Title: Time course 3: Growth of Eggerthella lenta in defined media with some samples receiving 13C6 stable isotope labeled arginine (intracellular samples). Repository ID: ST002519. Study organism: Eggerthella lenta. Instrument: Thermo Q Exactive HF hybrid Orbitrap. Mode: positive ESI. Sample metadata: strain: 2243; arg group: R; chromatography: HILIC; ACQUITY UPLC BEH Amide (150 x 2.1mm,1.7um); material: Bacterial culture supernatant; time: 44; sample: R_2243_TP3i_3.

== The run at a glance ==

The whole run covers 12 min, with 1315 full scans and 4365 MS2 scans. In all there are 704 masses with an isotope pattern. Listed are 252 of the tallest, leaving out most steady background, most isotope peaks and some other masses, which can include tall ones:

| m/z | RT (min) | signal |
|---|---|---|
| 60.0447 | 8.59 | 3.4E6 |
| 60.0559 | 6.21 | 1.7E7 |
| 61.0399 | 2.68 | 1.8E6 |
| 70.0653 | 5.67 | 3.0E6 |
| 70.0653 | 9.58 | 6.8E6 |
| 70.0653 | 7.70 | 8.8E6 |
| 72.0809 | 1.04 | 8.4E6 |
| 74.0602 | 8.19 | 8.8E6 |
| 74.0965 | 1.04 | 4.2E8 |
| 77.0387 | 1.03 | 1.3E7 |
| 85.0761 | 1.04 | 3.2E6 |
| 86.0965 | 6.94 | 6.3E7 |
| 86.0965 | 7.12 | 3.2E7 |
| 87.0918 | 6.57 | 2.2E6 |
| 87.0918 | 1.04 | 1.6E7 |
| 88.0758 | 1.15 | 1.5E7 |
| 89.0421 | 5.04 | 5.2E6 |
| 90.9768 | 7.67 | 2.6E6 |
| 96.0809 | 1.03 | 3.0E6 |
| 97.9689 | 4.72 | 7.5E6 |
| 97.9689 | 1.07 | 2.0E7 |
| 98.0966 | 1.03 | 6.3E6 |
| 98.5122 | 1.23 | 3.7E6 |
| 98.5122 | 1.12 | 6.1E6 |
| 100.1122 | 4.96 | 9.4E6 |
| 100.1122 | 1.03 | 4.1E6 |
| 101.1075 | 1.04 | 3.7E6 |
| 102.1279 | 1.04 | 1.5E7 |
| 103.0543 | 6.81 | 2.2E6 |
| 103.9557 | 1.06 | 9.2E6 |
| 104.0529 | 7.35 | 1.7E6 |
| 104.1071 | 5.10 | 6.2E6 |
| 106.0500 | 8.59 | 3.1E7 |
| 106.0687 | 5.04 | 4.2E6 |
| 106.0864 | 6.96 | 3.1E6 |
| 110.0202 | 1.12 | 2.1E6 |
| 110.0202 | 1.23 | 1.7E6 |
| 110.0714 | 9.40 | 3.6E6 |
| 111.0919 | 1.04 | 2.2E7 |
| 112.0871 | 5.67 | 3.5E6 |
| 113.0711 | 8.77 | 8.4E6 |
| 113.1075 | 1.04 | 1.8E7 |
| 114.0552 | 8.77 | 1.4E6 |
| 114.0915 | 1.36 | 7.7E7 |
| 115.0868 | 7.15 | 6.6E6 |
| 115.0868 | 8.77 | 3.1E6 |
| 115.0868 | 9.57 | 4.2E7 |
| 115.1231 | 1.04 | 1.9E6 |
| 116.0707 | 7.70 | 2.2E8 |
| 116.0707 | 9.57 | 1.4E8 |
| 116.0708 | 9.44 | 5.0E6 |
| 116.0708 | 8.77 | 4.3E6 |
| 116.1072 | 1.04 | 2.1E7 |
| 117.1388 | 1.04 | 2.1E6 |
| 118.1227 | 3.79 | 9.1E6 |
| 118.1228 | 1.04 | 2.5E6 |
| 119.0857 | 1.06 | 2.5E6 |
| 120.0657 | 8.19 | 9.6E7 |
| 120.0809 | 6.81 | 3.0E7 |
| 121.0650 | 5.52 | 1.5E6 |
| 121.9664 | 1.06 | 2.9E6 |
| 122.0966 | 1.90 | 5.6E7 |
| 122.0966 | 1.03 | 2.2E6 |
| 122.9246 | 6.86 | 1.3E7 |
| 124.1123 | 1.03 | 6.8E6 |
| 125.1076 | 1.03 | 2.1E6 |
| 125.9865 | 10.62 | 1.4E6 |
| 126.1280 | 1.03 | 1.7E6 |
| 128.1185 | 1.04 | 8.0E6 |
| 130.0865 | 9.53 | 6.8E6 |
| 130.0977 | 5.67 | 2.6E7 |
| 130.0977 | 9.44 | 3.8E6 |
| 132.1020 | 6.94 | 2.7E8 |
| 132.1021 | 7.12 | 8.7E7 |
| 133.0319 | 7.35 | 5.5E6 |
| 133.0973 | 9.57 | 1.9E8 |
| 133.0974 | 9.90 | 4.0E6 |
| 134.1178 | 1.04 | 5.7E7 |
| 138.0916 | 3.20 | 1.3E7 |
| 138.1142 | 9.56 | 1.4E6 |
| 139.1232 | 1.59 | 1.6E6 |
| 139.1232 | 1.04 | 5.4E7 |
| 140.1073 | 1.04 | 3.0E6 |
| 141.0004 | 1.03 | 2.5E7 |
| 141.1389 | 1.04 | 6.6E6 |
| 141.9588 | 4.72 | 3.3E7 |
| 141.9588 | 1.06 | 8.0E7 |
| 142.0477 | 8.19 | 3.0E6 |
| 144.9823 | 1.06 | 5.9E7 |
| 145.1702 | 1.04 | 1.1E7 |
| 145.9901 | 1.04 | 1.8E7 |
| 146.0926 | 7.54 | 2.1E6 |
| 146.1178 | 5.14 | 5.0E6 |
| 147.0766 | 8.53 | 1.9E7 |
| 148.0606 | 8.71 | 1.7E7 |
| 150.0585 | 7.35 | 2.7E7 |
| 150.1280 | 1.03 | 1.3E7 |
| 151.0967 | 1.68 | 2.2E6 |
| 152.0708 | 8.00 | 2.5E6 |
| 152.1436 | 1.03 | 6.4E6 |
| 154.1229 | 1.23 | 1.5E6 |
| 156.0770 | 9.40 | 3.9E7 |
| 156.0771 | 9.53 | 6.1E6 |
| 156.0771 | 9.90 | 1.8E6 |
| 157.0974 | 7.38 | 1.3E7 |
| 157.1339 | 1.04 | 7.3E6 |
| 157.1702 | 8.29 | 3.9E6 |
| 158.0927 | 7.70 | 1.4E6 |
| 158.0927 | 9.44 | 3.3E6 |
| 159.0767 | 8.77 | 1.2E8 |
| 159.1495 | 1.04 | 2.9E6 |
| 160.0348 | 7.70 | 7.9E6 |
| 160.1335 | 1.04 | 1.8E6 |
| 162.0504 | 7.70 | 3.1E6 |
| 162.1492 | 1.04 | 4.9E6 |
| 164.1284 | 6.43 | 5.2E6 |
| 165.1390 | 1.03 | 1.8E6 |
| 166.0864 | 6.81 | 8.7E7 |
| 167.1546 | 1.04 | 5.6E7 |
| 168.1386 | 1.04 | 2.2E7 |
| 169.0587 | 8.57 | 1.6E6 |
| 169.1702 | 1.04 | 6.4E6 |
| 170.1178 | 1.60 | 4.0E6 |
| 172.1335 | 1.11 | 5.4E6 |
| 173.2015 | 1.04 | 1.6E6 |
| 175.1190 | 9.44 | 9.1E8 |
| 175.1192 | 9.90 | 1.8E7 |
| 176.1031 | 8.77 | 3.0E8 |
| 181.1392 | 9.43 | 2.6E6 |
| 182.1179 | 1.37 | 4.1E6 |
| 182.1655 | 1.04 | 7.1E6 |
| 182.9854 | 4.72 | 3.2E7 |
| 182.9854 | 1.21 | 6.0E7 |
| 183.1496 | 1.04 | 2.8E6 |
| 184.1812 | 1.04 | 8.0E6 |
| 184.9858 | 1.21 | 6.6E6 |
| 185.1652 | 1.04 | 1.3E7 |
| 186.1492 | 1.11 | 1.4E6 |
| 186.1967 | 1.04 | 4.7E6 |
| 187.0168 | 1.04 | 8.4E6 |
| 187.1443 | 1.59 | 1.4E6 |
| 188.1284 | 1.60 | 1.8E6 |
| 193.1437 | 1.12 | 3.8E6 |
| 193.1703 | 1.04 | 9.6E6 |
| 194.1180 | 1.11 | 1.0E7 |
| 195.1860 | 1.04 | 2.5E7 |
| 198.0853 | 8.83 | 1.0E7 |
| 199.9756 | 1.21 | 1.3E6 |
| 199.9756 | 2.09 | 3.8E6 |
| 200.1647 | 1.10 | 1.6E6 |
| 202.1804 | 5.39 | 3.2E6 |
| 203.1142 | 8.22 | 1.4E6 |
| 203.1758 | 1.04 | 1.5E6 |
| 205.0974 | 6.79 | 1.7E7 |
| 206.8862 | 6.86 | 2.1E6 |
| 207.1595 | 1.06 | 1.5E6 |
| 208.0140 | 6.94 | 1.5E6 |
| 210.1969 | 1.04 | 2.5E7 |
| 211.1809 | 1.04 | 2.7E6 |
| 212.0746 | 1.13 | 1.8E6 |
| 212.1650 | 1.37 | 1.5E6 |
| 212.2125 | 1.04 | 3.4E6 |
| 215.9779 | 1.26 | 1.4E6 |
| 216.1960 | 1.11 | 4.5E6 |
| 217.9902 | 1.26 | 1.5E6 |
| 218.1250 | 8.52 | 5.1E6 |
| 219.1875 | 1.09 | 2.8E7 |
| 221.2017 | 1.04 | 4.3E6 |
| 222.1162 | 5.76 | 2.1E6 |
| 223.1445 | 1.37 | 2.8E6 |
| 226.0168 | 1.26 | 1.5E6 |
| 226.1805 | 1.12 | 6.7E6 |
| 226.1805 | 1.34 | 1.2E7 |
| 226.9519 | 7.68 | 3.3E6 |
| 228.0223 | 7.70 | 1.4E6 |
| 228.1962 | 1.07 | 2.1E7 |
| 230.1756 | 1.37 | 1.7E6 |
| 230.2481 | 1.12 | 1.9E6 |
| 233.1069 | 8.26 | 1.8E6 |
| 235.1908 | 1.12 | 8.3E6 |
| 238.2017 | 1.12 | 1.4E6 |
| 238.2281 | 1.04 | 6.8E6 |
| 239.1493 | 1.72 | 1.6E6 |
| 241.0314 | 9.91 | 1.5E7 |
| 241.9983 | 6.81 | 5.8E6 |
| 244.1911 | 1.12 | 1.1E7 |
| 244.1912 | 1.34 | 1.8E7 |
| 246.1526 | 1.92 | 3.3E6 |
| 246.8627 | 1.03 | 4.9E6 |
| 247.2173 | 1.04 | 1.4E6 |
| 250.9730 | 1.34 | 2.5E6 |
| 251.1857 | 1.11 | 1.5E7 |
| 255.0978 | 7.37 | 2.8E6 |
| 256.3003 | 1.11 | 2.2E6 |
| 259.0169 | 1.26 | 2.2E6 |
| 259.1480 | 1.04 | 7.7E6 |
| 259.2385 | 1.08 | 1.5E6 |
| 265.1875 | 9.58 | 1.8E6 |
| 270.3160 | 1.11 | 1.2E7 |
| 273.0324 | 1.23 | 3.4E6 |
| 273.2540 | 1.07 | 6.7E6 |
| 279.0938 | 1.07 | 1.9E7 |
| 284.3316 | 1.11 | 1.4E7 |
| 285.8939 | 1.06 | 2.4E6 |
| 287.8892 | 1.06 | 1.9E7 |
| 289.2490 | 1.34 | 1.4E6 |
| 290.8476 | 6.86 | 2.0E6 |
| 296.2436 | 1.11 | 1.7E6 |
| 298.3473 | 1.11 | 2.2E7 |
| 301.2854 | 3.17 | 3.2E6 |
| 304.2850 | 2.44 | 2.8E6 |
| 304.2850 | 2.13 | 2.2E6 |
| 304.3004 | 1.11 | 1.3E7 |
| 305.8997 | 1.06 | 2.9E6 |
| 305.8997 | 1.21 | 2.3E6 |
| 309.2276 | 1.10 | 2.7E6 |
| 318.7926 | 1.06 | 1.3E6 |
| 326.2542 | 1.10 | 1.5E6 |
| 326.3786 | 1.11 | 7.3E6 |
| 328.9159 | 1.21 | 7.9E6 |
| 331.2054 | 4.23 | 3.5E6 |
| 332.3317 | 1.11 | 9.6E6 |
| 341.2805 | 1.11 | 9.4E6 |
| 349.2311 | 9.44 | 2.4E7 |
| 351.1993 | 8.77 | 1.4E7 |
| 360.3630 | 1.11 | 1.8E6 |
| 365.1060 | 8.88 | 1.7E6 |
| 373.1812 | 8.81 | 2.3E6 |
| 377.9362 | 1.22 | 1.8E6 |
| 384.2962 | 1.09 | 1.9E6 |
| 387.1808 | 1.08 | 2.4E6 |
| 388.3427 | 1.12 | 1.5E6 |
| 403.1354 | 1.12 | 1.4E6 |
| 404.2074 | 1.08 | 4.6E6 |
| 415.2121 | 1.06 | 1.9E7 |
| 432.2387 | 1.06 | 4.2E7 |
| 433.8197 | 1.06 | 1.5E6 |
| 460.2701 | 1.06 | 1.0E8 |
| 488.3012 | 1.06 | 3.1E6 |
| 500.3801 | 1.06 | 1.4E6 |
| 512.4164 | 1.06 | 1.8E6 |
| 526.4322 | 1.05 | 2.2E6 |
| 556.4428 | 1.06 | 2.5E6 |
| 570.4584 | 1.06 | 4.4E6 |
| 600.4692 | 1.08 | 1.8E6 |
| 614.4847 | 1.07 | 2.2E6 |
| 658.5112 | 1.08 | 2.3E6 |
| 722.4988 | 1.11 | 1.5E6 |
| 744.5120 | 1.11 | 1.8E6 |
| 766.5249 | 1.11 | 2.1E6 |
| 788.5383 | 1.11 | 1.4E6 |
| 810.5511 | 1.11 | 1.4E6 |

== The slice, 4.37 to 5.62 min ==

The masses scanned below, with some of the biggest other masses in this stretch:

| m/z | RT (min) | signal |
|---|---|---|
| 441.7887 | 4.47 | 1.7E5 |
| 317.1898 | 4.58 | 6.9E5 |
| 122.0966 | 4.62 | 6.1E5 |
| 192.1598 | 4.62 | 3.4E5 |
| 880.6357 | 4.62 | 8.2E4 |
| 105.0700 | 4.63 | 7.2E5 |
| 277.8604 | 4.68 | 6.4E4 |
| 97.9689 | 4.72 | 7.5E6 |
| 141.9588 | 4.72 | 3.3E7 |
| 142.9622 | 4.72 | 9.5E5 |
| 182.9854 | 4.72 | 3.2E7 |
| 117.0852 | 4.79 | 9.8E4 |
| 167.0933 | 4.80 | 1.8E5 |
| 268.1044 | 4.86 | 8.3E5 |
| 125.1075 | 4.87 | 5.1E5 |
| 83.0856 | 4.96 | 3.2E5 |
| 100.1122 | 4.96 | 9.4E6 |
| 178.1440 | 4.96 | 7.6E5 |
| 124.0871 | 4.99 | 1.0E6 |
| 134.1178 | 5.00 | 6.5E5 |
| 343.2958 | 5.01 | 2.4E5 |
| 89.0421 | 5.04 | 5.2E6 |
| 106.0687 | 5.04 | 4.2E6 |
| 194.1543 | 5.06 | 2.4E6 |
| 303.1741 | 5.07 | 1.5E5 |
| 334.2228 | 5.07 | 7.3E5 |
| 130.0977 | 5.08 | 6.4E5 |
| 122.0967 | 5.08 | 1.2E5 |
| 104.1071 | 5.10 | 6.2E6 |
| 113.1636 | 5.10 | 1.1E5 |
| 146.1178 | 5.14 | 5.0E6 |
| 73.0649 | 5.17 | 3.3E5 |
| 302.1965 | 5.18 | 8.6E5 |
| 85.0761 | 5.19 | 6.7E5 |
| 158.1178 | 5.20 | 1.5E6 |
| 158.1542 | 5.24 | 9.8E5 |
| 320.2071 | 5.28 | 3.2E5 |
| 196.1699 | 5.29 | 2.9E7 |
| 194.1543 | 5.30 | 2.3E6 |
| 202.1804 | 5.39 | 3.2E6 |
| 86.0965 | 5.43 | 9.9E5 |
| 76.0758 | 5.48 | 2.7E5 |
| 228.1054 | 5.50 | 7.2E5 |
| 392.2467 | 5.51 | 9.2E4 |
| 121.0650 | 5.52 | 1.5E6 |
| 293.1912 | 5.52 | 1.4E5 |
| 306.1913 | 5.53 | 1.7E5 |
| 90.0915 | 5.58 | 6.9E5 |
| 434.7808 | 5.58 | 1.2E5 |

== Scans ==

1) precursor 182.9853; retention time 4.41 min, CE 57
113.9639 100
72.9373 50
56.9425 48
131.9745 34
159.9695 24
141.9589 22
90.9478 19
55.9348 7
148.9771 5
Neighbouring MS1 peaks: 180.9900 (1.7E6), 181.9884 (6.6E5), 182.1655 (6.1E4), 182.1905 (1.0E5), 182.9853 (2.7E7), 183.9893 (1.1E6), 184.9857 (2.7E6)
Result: Reads as inorganic or metal-containing ion. (p = 0.80)

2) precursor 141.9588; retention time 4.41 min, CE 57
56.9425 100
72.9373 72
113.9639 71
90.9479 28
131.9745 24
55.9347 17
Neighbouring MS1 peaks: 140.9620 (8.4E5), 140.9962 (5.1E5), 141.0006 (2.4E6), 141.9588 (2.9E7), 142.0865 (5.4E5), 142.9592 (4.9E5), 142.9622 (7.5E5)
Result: Reads as inorganic or metal-containing ion. (p = 0.80)

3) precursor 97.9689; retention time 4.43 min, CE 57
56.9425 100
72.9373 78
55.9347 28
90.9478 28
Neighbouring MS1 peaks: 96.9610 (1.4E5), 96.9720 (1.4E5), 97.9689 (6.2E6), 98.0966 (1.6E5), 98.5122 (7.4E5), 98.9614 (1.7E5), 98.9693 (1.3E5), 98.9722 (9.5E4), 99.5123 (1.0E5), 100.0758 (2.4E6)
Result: Reads as inorganic or metal-containing ion. (p = 0.80)

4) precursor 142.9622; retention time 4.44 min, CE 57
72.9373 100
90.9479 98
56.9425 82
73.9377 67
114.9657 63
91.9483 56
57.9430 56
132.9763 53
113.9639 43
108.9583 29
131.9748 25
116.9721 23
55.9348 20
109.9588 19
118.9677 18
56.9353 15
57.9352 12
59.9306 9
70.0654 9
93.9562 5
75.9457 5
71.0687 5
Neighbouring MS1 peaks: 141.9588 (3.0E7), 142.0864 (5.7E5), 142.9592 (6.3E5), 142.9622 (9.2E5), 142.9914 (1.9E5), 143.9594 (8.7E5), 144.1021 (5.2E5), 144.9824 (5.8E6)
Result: Reads as inorganic or metal-containing ion. (p = 0.80) The spectrum may be mixed.

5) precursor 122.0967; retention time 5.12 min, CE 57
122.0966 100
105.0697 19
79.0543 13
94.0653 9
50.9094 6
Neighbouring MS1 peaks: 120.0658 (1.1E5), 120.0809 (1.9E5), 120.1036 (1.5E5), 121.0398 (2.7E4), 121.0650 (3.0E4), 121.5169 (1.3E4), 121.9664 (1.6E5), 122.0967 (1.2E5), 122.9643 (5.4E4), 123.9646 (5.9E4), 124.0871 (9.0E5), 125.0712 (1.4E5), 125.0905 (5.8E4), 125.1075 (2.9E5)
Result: C8H12N+; most likely C8H11N as [M+H]+. No structure assigned. (p = 0.97).
Fragment ions:
  122.0966 C8H12N+ (precursor)
  105.0697 C8H9+ (loss of NH3)
  94.0653 C6H8N+ (loss of C2H4)
  79.0543 C6H7+ (loss of C2H5N)
Structure candidates for C8H11N [M+H]+, most likely first:
  Phenethylamine, NCCc1ccccc1 (32%)
  2-Ethylaniline, CCc1ccccc1N (5%)
  4-ethylaniline, CCc1ccc(N)cc1 (4%)
  other (59%)

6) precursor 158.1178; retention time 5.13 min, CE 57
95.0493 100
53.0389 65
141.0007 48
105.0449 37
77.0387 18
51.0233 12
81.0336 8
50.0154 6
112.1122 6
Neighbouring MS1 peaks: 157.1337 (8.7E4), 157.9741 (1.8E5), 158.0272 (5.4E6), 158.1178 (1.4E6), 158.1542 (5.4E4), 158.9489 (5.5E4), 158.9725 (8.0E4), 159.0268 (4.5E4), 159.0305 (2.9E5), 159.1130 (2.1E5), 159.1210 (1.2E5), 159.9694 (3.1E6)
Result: Composition C8H16NO2+; not identified further. (p = 0.98).
Fragment ions:
  112.1122 C7H14N+ (loss of CH2O2)
  95.0493 C6H7O+
  81.0336 C5H5O+
  77.0387 C6H5+
  53.0389 C4H5+
  51.0233 C4H3+

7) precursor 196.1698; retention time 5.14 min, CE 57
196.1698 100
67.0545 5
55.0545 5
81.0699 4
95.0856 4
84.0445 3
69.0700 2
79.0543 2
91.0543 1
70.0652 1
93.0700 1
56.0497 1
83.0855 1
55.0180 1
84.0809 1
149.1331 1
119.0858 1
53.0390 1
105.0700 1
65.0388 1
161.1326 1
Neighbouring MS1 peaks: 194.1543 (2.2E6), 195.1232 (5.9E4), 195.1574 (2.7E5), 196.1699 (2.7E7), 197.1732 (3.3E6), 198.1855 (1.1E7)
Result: C12H22NO+; most likely C12H21NO as [M+H]+. No structure assigned. (p = 0.75).
Fragment ions:
  196.1698 C12H22NO+ (precursor)
  161.1326 C12H17+ (loss of H2O + NH3)
  149.1331 C11H17+ (loss of CH5NO)
  119.0858 C9H11+
  105.0700 C8H9+
  95.0856 C7H11+
  93.0700 C7H9+
  91.0543 C7H7+
  84.0809 C5H10N+
  84.0445 C4H6NO+
  83.0855 C6H11+
  81.0699 C6H9+
  79.0543 C6H7+
  70.0652 C4H8N+
  69.0700 C5H9+
  67.0545 C5H7+
  65.0388 C5H5+
  56.0497 C3H6N+
  55.0545 C4H7+
  55.0180 C3H3O+
  53.0390 C4H5+
Structure candidates for C12H21NO [M+H]+, most likely first:
  5-[(E)-oct-1-enyl]pyrrolidin-2-one, CCCCCCC=CC1CCC(=O)N1 (16%)
  other (84%)

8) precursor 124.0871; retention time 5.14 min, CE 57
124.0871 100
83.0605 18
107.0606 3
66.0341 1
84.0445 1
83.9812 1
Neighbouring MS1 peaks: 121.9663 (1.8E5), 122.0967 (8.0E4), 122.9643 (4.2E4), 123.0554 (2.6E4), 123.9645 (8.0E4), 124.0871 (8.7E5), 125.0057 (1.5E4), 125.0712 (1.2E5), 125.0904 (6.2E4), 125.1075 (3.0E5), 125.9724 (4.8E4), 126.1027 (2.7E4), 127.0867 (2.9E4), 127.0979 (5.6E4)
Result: Composition C6H10N3+; not identified further. (p = 1.00).
Fragment ions:
  124.0871 C6H10N3+ (precursor)
  107.0606 C6H7N2+ (loss of NH3)
  83.0605 C4H7N2+ (loss of C2H3N)
  66.0341 C4H4N+ (loss of C2H6N2)

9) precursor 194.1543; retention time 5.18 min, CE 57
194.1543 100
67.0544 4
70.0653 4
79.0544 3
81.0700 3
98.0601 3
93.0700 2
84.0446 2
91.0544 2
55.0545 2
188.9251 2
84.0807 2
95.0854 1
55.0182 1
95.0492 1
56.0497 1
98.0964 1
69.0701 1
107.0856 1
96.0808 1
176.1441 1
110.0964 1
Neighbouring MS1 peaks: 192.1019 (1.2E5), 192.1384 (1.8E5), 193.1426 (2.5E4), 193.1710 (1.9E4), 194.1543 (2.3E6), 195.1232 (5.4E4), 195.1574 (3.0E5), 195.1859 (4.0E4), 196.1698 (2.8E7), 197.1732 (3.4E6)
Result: C12H20NO+; most likely C12H19NO as [M+H]+. No structure assigned. (p = 0.86).
Fragment ions:
  194.1543 C12H20NO+ (precursor)
  176.1441 C12H18N+ (loss of H2O)
  110.0964 C7H12N+ (loss of C5H8O)
  107.0856 C8H11+ (loss of C4H9NO)
  98.0964 C6H12N+ (loss of C6H8O)
  98.0601 C5H8NO+ (loss of C7H12)
  96.0808 C6H10N+ (loss of C6H10O)
  95.0854 C7H11+ (loss of C5H9NO)
  95.0492 C6H7O+ (loss of C6H13N)
  93.0700 C7H9+
  91.0544 C7H7+
  84.0807 C5H10N+
  84.0446 C4H6NO+
  81.0700 C6H9+
  79.0544 C6H7+
  70.0653 C4H8N+
  69.0701 C5H9+
  67.0544 C5H7+
  56.0497 C3H6N+
  55.0545 C4H7+
  55.0182 C3H3O+
Structure candidates for C12H19NO [M+H]+, most likely first:
  1-azatricyclo[7.3.1.05,13]tridecan-2-one, O=C1CCC2CCCC3CCCN1C32 (15%)
  4-methyl-9-azatricyclo[7.3.0.03,5]dodecan-8-one, CC1C2CCC(=O)N3CCCC3CC12 (6%)
  C=CCC1CCCC(=O)N2CCCC12 (5%)
  other (74%)

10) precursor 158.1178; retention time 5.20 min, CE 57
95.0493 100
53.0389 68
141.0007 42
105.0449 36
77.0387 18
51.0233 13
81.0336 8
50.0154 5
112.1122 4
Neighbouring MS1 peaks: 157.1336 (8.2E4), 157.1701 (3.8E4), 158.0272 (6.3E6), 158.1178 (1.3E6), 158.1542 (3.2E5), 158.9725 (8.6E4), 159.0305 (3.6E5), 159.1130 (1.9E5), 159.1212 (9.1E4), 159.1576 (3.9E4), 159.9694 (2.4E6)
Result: Composition C8H16NO2+; not identified further. (p = 0.98).
Fragment ions:
  112.1122 C7H14N+ (loss of CH2O2)
  95.0493 C6H7O+
  81.0336 C5H5O+
  77.0387 C6H5+
  53.0389 C4H5+
  51.0233 C4H3+

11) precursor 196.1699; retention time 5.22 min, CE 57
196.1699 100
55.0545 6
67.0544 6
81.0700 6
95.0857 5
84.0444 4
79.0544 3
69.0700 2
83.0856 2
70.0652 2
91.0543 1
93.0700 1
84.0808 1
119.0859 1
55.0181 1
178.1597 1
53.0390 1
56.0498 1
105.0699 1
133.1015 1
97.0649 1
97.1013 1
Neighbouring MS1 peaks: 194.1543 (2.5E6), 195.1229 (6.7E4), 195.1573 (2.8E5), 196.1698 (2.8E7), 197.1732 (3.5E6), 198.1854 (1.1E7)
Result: C12H22NO+; most likely C12H21NO as [M+H]+. No structure assigned. (p = 0.74).
Fragment ions:
  196.1699 C12H22NO+ (precursor)
  178.1597 C12H20N+ (loss of H2O)
  133.1015 C10H13+
  119.0859 C9H11+
  105.0699 C8H9+
  97.1013 C7H13+ (loss of C5H9NO)
  97.0649 C6H9O+ (loss of C6H13N)
  95.0857 C7H11+
  93.0700 C7H9+
  91.0543 C7H7+
  84.0808 C5H10N+
  84.0444 C4H6NO+
  83.0856 C6H11+
  81.0700 C6H9+
  79.0544 C6H7+
  70.0652 C4H8N+
  69.0700 C5H9+
  67.0544 C5H7+
  56.0498 C3H6N+
  55.0545 C4H7+
  55.0181 C3H3O+
  53.0390 C4H5+
Structure candidates for C12H21NO [M+H]+, most likely first:
  5-[(E)-oct-1-enyl]pyrrolidin-2-one, CCCCCCC=CC1CCC(=O)N1 (16%)
  other (84%)

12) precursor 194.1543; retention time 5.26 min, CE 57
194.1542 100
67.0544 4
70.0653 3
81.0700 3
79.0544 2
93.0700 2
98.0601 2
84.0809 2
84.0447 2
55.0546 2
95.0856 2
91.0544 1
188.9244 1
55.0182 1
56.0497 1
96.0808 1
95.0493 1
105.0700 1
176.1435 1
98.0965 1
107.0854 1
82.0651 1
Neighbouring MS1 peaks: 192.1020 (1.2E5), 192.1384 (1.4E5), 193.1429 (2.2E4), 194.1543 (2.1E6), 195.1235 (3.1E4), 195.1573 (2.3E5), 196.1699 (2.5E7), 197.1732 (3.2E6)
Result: C12H20NO+; most likely C12H19NO as [M+H]+. No structure assigned. (p = 0.86).
Fragment ions:
  194.1542 C12H20NO+ (precursor)
  176.1435 C12H18N+ (loss of H2O)
  107.0854 C8H11+ (loss of C4H9NO)
  105.0700 C8H9+ (loss of C4H11NO)
  98.0965 C6H12N+ (loss of C6H8O)
  98.0601 C5H8NO+ (loss of C7H12)
  96.0808 C6H10N+ (loss of C6H10O)
  95.0856 C7H11+ (loss of C5H9NO)
  95.0493 C6H7O+ (loss of C6H13N)
  93.0700 C7H9+
  91.0544 C7H7+
  84.0809 C5H10N+
  84.0447 C4H6NO+
  82.0651 C5H8N+
  81.0700 C6H9+
  79.0544 C6H7+
  70.0653 C4H8N+
  67.0544 C5H7+
  56.0497 C3H6N+
  55.0546 C4H7+
  55.0182 C3H3O+
Structure candidates for C12H19NO [M+H]+, most likely first:
  1-azatricyclo[7.3.1.05,13]tridecan-2-one, O=C1CCC2CCCC3CCCN1C32 (15%)
  4-methyl-9-azatricyclo[7.3.0.03,5]dodecan-8-one, CC1C2CCC(=O)N3CCCC3CC12 (6%)
  C=CCC1CCCC(=O)N2CCCC12 (5%)
  other (74%)

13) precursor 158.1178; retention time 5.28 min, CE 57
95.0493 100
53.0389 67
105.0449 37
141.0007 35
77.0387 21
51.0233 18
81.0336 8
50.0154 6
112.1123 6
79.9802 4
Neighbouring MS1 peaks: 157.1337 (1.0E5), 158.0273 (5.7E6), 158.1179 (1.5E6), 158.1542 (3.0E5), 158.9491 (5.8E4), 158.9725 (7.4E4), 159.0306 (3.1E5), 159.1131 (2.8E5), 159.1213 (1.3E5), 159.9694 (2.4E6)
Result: Composition C8H16NO2+; not identified further. (p = 0.98).
Fragment ions:
  112.1123 C7H14N+ (loss of CH2O2)
  95.0493 C6H7O+
  81.0336 C5H5O+
  77.0387 C6H5+
  53.0389 C4H5+
  51.0233 C4H3+

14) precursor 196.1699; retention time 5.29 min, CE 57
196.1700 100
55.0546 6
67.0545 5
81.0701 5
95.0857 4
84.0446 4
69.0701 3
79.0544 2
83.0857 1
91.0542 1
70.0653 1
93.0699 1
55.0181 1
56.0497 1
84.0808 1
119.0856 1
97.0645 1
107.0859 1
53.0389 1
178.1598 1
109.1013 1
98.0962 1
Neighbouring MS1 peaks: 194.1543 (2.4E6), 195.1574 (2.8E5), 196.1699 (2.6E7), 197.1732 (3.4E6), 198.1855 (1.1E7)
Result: C12H22NO+; most likely C12H21NO as [M+H]+. No structure assigned. (p = 0.75).
Fragment ions:
  196.1700 C12H22NO+ (precursor)
  178.1598 C12H20N+ (loss of H2O)
  119.0856 C9H11+
  109.1013 C8H13+ (loss of C4H9NO)
  107.0859 C8H11+ (loss of C4H11NO)
  98.0962 C6H12N+ (loss of C6H10O)
  97.0645 C6H9O+ (loss of C6H13N)
  95.0857 C7H11+
  93.0699 C7H9+
  91.0542 C7H7+
  84.0808 C5H10N+
  84.0446 C4H6NO+
  83.0857 C6H11+
  81.0701 C6H9+
  79.0544 C6H7+
  70.0653 C4H8N+
  69.0701 C5H9+
  67.0545 C5H7+
  56.0497 C3H6N+
  55.0546 C4H7+
  55.0181 C3H3O+
  53.0389 C4H5+
Structure candidates for C12H21NO [M+H]+, most likely first:
  5-[(E)-oct-1-enyl]pyrrolidin-2-one, CCCCCCC=CC1CCC(=O)N1 (16%)
  other (84%)

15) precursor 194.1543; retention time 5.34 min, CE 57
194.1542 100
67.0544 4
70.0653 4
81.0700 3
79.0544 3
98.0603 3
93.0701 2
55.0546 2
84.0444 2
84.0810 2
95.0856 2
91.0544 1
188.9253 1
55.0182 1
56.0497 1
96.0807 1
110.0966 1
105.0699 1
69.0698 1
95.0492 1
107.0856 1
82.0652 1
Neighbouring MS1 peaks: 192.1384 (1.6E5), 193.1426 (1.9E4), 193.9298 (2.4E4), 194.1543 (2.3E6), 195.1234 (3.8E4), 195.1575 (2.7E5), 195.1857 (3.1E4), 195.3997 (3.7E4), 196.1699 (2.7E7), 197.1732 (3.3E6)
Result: C12H20NO+; most likely C12H19NO as [M+H]+. No structure assigned. (p = 0.86).
Fragment ions:
  194.1542 C12H20NO+ (precursor)
  110.0966 C7H12N+ (loss of C5H8O)
  107.0856 C8H11+ (loss of C4H9NO)
  105.0699 C8H9+ (loss of C4H11NO)
  98.0603 C5H8NO+ (loss of C7H12)
  96.0807 C6H10N+ (loss of C6H10O)
  95.0856 C7H11+ (loss of C5H9NO)
  95.0492 C6H7O+ (loss of C6H13N)
  93.0701 C7H9+
  91.0544 C7H7+
  84.0810 C5H10N+
  84.0444 C4H6NO+
  82.0652 C5H8N+
  81.0700 C6H9+
  79.0544 C6H7+
  70.0653 C4H8N+
  69.0698 C5H9+
  67.0544 C5H7+
  56.0497 C3H6N+
  55.0546 C4H7+
  55.0182 C3H3O+
Structure candidates for C12H19NO [M+H]+, most likely first:
  1-azatricyclo[7.3.1.05,13]tridecan-2-one, O=C1CCC2CCCC3CCCN1C32 (15%)
  4-methyl-9-azatricyclo[7.3.0.03,5]dodecan-8-one, CC1C2CCC(=O)N3CCCC3CC12 (6%)
  C=CCC1CCCC(=O)N2CCCC12 (5%)
  other (74%)

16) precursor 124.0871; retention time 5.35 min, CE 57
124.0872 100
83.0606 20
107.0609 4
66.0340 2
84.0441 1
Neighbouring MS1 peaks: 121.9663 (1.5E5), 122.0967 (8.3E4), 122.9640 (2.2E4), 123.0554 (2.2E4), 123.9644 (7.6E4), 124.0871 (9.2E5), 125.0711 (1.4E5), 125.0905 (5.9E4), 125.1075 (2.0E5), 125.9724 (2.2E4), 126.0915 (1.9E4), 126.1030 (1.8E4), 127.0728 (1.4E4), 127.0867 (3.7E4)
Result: Composition C6H10N3+; not identified further. (p = 1.00).
Fragment ions:
  124.0872 C6H10N3+ (precursor)
  107.0609 C6H7N2+ (loss of NH3)
  83.0606 C4H7N2+ (loss of C2H3N)
  66.0340 C4H4N+ (loss of C2H6N2)

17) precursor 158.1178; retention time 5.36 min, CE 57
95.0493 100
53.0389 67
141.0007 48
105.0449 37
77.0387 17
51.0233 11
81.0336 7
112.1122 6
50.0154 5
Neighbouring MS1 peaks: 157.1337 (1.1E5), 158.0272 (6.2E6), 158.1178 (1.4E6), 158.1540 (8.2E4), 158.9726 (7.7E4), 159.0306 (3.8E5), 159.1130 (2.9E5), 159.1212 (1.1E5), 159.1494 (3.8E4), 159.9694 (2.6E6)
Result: Composition C8H16NO2+; not identified further. (p = 0.98).
Fragment ions:
  112.1122 C7H14N+ (loss of CH2O2)
  95.0493 C6H7O+
  81.0336 C5H5O+
  77.0387 C6H5+
  53.0389 C4H5+
  51.0233 C4H3+

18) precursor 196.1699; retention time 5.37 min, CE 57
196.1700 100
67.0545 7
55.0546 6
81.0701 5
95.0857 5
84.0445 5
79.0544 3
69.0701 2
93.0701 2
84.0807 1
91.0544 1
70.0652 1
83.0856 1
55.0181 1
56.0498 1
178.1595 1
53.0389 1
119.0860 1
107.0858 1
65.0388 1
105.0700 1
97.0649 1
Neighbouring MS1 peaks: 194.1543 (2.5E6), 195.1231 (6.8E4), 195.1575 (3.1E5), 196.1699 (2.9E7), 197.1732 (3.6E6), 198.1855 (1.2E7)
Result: C12H22NO+; most likely C12H21NO as [M+H]+. No structure assigned. (p = 0.74).
Fragment ions:
  196.1700 C12H22NO+ (precursor)
  178.1595 C12H20N+ (loss of H2O)
  119.0860 C9H11+
  107.0858 C8H11+ (loss of C4H11NO)
  105.0700 C8H9+
  97.0649 C6H9O+ (loss of C6H13N)
  95.0857 C7H11+
  93.0701 C7H9+
  91.0544 C7H7+
  84.0807 C5H10N+
  84.0445 C4H6NO+
  83.0856 C6H11+
  81.0701 C6H9+
  79.0544 C6H7+
  70.0652 C4H8N+
  69.0701 C5H9+
  67.0545 C5H7+
  65.0388 C5H5+
  56.0498 C3H6N+
  55.0546 C4H7+
  55.0181 C3H3O+
  53.0389 C4H5+
Structure candidates for C12H21NO [M+H]+, most likely first:
  5-[(E)-oct-1-enyl]pyrrolidin-2-one, CCCCCCC=CC1CCC(=O)N1 (16%)
  other (84%)

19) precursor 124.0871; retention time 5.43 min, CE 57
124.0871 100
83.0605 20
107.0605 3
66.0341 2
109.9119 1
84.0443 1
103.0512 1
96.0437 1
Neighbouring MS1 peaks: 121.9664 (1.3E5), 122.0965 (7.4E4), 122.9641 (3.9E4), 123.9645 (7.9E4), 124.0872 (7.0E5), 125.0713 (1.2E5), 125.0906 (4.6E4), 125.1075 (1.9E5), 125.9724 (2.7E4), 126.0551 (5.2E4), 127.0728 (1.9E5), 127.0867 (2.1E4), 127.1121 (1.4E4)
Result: Composition C6H10N3+; not identified further. (p = 1.00). Class: Diazines.
Fragment ions:
  124.0871 C6H10N3+ (precursor)
  107.0605 C6H7N2+ (loss of NH3)
  83.0605 C4H7N2+ (loss of C2H3N)
  66.0341 C4H4N+ (loss of C2H6N2)

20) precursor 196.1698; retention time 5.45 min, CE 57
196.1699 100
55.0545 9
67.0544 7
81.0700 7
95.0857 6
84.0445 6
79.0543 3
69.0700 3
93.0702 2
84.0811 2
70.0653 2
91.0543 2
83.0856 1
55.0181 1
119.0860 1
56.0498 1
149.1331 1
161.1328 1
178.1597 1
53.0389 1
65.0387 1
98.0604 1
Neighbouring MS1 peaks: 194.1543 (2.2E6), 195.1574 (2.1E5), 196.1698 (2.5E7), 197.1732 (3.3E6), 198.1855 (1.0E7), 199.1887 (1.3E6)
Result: C12H22NO+; most likely C12H21NO as [M+H]+. No structure assigned. (p = 0.74).
Fragment ions:
  196.1699 C12H22NO+ (precursor)
  178.1597 C12H20N+ (loss of H2O)
  161.1328 C12H17+ (loss of H2O + NH3)
  149.1331 C11H17+ (loss of CH5NO)
  119.0860 C9H11+
  98.0604 C5H8NO+ (loss of C7H14)
  95.0857 C7H11+
  93.0702 C7H9+
  91.0543 C7H7+
  84.0811 C5H10N+
  84.0445 C4H6NO+
  83.0856 C6H11+
  81.0700 C6H9+
  79.0543 C6H7+
  70.0653 C4H8N+
  69.0700 C5H9+
  67.0544 C5H7+
  65.0387 C5H5+
  56.0498 C3H6N+
  55.0545 C4H7+
  55.0181 C3H3O+
  53.0389 C4H5+
Structure candidates for C12H21NO [M+H]+, most likely first:
  5-[(E)-oct-1-enyl]pyrrolidin-2-one, CCCCCCC=CC1CCC(=O)N1 (16%)
  other (84%)

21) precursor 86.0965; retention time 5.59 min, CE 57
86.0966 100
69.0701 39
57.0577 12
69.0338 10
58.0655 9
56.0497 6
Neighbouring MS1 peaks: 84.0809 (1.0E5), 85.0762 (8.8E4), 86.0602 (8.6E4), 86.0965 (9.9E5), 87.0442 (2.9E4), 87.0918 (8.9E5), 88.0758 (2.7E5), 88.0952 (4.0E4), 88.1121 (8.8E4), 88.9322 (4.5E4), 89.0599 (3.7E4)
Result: Composition C5H12N+; not identified further. (p = 1.00).
Fragment ions:
  86.0966 C5H12N+ (precursor)
  69.0701 C5H9+ (loss of NH3)
  58.0655 C3H8N+ (loss of C2H4)
  56.0497 C3H6N+ (loss of C2H6)

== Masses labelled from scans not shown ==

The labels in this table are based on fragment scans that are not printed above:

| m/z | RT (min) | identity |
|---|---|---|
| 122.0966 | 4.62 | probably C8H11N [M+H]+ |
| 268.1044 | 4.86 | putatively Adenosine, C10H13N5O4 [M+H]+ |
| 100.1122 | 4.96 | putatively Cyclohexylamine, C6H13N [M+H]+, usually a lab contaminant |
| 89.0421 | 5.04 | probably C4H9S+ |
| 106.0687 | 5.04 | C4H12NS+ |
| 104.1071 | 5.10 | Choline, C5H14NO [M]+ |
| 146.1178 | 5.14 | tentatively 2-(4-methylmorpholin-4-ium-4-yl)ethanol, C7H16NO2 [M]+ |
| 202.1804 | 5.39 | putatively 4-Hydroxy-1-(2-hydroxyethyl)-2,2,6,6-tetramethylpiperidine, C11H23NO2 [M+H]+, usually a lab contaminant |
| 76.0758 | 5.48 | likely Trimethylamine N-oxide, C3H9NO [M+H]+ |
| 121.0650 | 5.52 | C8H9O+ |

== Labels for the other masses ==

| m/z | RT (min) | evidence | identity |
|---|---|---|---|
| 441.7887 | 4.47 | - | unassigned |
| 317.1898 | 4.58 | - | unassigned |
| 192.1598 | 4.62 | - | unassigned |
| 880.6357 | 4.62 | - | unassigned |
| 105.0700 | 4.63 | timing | probably [M+H-NH3]+ of the molecule that gives 122.0966 (C8H11N) |
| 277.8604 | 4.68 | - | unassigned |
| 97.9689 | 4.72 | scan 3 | probably an inorganic or metal-containing ion |
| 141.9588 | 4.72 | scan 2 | probably an inorganic or metal-containing ion |
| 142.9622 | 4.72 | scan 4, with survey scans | probably an isotope peak of 141.9588 |
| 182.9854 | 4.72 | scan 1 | probably an inorganic or metal-containing ion |
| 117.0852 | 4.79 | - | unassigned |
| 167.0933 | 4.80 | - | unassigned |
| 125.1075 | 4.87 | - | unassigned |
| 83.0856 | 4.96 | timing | probably [M+H-NH3]+ of the molecule that gives 100.1122 (putatively Cyclohexylamine), usually a lab contaminant |
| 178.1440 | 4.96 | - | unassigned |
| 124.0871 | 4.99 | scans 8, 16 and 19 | C6H10N3+ |
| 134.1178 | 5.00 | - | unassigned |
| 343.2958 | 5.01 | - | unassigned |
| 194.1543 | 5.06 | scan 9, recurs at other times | probably C12H19NO [M+H]+ (perhaps background, or a peak's tail) |
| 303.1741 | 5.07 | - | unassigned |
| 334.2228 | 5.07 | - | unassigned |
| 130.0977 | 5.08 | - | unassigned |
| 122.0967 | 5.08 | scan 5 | probably C8H11N [M+H]+ |
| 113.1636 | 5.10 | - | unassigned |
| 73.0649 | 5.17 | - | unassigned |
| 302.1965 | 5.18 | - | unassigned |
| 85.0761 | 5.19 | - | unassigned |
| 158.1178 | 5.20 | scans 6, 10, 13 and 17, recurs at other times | C8H16NO2+ (perhaps background, or a peak's tail) |
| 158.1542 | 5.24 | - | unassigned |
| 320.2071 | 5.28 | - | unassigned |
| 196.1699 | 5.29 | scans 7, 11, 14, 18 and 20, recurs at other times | probably C12H21NO [M+H]+ (perhaps background, or a peak's tail) |
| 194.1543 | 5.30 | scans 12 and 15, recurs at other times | probably C12H19NO [M+H]+ (perhaps background, or a peak's tail) |
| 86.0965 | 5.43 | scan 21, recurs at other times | C5H12N+ (perhaps background, or a peak's tail) |
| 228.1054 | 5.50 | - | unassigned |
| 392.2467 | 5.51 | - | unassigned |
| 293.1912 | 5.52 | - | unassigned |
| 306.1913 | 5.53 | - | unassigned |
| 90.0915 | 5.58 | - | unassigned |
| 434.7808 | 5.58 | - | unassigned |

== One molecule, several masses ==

- At 4.62 min, 2 masses probably come from one molecule, C8H11N: 122.0966 [M+H]+ and 105.0700 [M+H-NH3]+.
- At 4.96 min, 2 masses probably come from one molecule, putatively Cyclohexylamine (C6H13N), usually a lab contaminant: 100.1122 [M+H]+ and 83.0856 [M+H-NH3]+.